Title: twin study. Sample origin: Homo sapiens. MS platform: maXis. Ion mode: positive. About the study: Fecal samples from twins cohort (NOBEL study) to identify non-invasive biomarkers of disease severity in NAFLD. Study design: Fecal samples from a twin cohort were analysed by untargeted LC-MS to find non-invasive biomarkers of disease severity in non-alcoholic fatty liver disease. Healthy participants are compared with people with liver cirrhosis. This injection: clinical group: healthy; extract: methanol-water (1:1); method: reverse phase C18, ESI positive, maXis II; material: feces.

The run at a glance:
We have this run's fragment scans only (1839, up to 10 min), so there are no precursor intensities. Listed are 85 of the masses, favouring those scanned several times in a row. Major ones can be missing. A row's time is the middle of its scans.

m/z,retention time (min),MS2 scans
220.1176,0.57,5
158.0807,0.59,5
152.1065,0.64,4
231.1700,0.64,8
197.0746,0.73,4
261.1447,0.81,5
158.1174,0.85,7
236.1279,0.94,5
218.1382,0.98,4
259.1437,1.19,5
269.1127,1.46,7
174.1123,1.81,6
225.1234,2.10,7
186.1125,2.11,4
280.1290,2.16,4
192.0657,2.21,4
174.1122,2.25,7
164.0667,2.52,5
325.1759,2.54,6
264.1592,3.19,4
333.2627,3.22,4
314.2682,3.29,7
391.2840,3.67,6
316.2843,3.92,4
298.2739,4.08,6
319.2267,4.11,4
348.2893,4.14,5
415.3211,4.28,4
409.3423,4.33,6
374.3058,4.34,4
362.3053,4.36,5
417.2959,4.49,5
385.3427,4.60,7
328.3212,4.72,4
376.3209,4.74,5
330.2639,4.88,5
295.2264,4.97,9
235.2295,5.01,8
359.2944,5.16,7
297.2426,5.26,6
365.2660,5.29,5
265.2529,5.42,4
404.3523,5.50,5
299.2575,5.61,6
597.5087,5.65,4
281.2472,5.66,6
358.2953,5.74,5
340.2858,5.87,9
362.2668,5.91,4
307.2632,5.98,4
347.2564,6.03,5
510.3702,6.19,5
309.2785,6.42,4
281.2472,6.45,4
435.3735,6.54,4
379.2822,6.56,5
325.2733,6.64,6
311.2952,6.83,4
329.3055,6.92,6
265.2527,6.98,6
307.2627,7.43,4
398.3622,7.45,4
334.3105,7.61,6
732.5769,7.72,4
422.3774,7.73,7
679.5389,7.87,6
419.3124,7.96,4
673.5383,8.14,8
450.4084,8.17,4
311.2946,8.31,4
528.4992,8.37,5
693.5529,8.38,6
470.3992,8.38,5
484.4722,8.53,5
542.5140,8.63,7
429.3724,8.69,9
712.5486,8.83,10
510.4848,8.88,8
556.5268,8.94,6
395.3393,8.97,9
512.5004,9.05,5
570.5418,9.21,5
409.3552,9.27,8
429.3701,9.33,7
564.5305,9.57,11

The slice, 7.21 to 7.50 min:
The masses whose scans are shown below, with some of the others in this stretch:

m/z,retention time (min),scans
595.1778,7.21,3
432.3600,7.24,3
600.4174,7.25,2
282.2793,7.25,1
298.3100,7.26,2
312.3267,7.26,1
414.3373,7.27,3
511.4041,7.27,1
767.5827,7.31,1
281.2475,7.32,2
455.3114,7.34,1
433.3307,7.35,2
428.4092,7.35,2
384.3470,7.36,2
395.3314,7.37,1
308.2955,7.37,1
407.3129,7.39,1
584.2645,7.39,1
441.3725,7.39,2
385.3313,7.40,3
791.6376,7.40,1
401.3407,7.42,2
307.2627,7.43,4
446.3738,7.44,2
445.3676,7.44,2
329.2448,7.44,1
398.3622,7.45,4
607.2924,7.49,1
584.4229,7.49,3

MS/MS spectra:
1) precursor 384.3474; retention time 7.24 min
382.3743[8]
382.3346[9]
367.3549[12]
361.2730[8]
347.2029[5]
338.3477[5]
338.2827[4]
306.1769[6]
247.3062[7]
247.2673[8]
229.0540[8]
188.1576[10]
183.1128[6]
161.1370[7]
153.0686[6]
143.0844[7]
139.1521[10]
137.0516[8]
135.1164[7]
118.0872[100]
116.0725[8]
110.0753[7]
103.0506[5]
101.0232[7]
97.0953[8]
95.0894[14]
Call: The ion is C23H46NO3+.

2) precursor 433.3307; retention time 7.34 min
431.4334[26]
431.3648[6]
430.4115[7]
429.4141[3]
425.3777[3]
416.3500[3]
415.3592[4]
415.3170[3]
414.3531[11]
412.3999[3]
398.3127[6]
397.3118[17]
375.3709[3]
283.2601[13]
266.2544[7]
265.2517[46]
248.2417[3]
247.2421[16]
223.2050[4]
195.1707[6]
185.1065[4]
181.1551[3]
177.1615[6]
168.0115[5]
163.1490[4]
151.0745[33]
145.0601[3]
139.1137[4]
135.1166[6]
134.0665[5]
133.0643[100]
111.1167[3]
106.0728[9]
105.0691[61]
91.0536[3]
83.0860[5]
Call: Ion C27H45O4+, likely [M+H]+ of C27H44O4; structure open. Confidence 0.80.

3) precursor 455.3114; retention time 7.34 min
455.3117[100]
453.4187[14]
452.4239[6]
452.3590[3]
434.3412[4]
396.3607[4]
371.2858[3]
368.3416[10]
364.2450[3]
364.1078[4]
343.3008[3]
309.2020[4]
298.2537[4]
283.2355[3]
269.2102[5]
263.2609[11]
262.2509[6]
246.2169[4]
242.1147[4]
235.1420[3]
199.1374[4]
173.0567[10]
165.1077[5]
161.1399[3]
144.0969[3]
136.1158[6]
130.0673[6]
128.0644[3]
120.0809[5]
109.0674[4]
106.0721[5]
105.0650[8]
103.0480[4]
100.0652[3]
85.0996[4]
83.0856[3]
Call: Comes out with scan 2, and together they fit one molecule, C27H44O4, as [M+H]+ there and [M+Na]+ here. From this scan alone: By mass alone: 161.1399 C6H17N4O+, 120.0809 C8H10N+, 105.0650 C3H9N2O2+, 83.0856 C6H11+.

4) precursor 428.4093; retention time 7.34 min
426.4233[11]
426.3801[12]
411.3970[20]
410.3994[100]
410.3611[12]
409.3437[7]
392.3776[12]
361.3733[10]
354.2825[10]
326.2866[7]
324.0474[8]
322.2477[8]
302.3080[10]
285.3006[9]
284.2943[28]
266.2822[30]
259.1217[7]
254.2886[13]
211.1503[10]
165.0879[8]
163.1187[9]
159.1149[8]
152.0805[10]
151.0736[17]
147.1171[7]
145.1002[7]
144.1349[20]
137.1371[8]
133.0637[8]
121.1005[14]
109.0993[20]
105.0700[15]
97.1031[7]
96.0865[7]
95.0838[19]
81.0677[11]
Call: Mass differences fit H2O to 410.3994. Peaks explained: 410.3994 C26H52NO2+, 284.2943 C18H38NO+, 266.2822 C18H36N+, 105.0700 C8H9+. Tentatively the lipid Cer 26:0;O2 (C26H53NO3, [M+H]+). Much of the strong signal is not assigned to this ion.

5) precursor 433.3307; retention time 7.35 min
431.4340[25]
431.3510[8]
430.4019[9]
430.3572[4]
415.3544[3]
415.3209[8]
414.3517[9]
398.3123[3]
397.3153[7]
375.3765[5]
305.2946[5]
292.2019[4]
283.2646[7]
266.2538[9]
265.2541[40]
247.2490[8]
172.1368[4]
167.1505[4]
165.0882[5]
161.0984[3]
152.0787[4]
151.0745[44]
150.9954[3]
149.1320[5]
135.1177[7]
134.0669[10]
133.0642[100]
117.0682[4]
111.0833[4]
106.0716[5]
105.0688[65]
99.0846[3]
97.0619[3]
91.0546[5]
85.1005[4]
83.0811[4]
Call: Tentative composition C27H45O4+. This spectrum alone may not be enough to confirm it. Confidence 0.59.

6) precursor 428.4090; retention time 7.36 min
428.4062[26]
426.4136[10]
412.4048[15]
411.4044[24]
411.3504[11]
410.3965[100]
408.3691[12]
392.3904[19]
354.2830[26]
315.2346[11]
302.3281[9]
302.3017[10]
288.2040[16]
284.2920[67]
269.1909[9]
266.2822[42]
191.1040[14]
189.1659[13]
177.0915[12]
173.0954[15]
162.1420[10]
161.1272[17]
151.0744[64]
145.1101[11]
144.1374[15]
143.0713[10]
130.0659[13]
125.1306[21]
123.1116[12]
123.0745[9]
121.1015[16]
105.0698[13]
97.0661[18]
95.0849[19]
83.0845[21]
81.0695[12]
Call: Mass differences fit H2O to 410.3965. Probably Cer 26:0;O2, C26H53NO3, as [M+H]+.

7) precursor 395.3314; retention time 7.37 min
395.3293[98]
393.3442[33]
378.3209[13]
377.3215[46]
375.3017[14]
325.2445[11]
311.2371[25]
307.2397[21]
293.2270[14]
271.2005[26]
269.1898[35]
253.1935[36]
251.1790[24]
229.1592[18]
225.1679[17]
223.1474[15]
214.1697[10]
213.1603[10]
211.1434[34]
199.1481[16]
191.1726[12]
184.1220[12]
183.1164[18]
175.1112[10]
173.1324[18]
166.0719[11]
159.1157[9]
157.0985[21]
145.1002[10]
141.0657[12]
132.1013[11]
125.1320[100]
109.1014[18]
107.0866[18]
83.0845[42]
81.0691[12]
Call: Assigned ions: 377.3215 C28H41+, 311.2371 C22H31O+, 269.1898 C19H25O+, 253.1935 C19H25+, 125.1320 C9H17+, 83.0845 C6H11+. The ion is C28H43O+. Confidence 1.00.

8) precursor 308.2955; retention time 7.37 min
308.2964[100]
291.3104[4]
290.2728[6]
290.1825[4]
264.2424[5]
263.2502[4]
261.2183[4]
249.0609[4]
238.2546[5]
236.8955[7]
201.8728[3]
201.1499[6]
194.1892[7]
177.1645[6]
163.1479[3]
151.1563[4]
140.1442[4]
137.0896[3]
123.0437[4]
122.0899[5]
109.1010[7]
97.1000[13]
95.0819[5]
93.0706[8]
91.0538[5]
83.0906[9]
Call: Tentative composition C20H38NO+.

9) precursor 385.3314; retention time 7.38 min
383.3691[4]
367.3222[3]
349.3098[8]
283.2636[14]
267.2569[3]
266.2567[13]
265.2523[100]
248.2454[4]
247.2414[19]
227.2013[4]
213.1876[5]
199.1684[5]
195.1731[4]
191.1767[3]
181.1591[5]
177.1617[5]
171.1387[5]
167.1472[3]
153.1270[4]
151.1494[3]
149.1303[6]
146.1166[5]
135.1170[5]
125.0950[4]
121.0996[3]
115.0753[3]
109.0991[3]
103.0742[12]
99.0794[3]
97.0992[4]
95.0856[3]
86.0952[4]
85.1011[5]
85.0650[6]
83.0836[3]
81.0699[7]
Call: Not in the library, but it fragments like MG 18:1 offset by +28.0313 = +C2H4. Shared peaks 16, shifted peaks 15. Formula C23H44O4, [M+H]+. The formula is firmer than the structure.

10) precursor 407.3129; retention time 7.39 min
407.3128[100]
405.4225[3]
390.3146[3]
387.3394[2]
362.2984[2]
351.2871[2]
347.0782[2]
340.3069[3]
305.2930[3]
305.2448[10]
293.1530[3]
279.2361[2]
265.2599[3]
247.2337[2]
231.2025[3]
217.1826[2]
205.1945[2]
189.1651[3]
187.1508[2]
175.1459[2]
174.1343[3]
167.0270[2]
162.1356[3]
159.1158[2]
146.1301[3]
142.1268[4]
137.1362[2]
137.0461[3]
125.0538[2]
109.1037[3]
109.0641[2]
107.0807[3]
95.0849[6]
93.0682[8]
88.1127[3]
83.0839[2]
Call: Comes out with scan 9, and the two masses fit one molecule, C23H44O4, as [M+H]+ there and [M+Na]+ here. So this ion is probably C23H44NaO4+.

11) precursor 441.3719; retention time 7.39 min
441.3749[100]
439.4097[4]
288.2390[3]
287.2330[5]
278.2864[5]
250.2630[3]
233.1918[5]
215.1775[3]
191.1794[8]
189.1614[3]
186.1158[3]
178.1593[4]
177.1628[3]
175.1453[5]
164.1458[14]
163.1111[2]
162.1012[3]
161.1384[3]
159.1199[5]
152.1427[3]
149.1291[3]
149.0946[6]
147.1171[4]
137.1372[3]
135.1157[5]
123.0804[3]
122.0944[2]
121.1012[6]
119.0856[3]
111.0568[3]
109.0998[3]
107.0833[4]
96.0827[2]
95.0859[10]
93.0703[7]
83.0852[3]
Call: The ion is C30H49O2+.

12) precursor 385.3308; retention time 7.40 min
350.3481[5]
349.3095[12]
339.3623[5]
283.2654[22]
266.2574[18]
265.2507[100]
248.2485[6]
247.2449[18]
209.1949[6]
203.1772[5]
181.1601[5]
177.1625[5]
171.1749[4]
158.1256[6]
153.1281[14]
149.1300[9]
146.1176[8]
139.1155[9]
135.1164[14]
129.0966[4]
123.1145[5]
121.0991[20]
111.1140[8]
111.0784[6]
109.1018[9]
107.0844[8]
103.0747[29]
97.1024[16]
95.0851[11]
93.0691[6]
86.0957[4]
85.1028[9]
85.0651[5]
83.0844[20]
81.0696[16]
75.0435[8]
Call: Mass differences fit 2 H2O to 349.3095. Assigned ions: 265.2507 C18H33O+, 103.0747 C5H11O2+. Probably MG 20:1, C23H44O4, as [M+H]+. Confidence 0.74.

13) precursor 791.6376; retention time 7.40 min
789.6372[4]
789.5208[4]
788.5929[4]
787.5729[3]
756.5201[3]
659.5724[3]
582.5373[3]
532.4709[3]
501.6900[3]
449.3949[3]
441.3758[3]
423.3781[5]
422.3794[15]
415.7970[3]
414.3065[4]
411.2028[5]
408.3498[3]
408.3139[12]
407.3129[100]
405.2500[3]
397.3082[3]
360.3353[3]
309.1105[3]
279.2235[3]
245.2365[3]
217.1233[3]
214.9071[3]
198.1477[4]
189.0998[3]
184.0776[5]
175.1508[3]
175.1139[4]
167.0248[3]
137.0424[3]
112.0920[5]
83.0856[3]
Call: Comes out with scan 12, and together they fit one molecule, C23H44O4, as [M+H]+ there and [2M+Na]+ here. Tentatively the lipid MG 20:1 (C23H44O4, [2M+Na]+). Another ion of the same compound would help confirm this. Confidence 0.54.

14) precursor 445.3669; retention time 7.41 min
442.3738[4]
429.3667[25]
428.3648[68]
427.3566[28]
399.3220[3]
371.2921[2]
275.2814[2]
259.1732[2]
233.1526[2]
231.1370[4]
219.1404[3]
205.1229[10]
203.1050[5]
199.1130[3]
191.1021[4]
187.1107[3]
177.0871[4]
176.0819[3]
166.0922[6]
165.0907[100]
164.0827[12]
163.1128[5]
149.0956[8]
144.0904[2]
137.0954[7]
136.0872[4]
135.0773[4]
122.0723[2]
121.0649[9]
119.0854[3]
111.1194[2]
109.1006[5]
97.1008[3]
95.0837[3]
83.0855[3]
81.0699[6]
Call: The ion is C29H49O3+. Confidence 1.00.

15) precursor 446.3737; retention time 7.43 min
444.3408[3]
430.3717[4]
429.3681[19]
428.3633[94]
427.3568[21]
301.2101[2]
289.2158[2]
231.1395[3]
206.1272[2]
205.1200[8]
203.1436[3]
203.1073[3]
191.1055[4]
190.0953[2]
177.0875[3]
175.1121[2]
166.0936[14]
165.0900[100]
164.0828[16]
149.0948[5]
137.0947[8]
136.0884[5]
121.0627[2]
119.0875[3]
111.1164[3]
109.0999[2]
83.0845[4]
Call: Mass differences fit H2O to 428.3633. Candidate ion formulas, none certain: C27H48N3O2+ 0.90; C25H53NO3P+ 0.09. Top candidate: [M+H]+ of C27H47N3O2. Assuming C27H48N3O2+: fragment formulas: 428.3633 C27H46N3O+, 165.0900 C10H13O2+, 149.0948 C10H13O+, 83.0845 C6H11+.

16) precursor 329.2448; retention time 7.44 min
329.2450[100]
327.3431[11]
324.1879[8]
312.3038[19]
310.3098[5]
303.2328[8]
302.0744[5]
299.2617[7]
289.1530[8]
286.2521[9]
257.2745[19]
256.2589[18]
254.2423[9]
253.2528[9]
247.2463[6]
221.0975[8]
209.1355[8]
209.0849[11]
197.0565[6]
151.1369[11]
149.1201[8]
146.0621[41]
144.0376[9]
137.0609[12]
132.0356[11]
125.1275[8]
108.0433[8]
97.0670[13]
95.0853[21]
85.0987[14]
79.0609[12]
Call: The ion is C20H34NaO2+. Another ion of the same compound would help confirm this.

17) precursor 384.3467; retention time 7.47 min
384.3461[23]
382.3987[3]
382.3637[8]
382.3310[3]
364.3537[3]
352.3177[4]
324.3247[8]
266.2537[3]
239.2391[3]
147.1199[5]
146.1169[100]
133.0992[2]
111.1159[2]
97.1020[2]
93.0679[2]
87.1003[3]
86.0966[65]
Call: Ion C23H46NO3+, likely [M+H]+ of C23H45NO3; structure open. Confidence 0.96.
Chance of each structure for C23H45NO3 [M+H]+:
methyl (2S)-2-(hexadecanoylamino)-4-methylpentanoate, CCCCCCCCCCCCCCCC(=O)NC(CC(C)C)C(=O)OC 0.17
none of these 0.83

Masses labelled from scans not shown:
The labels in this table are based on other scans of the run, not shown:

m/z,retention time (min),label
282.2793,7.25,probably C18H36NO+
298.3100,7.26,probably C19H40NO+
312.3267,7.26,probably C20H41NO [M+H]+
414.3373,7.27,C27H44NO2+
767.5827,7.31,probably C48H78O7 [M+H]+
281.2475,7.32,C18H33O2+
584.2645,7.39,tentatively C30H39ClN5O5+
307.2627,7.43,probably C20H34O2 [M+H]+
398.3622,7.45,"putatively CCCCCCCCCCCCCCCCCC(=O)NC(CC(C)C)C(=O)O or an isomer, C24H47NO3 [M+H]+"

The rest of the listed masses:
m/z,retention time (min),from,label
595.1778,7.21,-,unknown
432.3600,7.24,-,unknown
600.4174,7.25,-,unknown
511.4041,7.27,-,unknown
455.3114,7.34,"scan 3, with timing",probably [M+Na]+ of the molecule that gives 433.3307 (C27H44O4)
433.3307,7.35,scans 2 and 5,probably C27H44O4 [M+H]+
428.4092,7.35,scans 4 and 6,"likely Cer 26:0;O2, C26H53NO3 [M+H]+"
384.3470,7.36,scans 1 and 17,probably C23H45NO3 [M+H]+
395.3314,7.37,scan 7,C28H43O+
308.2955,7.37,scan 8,tentatively C20H38NO+
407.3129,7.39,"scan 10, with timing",probably [M+Na]+ of the molecule that gives 385.3313 (likely MG 20:1)
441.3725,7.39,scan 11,probably C30H49O2+
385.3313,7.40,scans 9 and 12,"likely MG 20:1, C23H44O4 [M+H]+"
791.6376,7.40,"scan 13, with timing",probably [2M+Na]+ of the molecule that gives 385.3313 (likely MG 20:1)
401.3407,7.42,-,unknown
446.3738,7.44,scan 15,unknown
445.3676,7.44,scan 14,C29H49O3+
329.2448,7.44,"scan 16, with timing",probably [M+Na]+ of the molecule that gives 307.2627 (C20H34O2)
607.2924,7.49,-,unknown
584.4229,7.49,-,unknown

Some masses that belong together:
- At 7.35 min, 2 masses probably come from one molecule, C27H44O4: 433.3307 [M+H]+ and 455.3114 [M+Na]+.
- At 7.40 min, 3 masses probably come from one molecule, likely MG 20:1 (C23H44O4): 385.3313 [M+H]+, 407.3129 [M+Na]+ and 791.6376 [2M+Na]+.
- At 7.43 min, 2 masses probably come from one molecule, C20H34O2: 307.2627 [M+H]+ and 329.2448 [M+Na]+.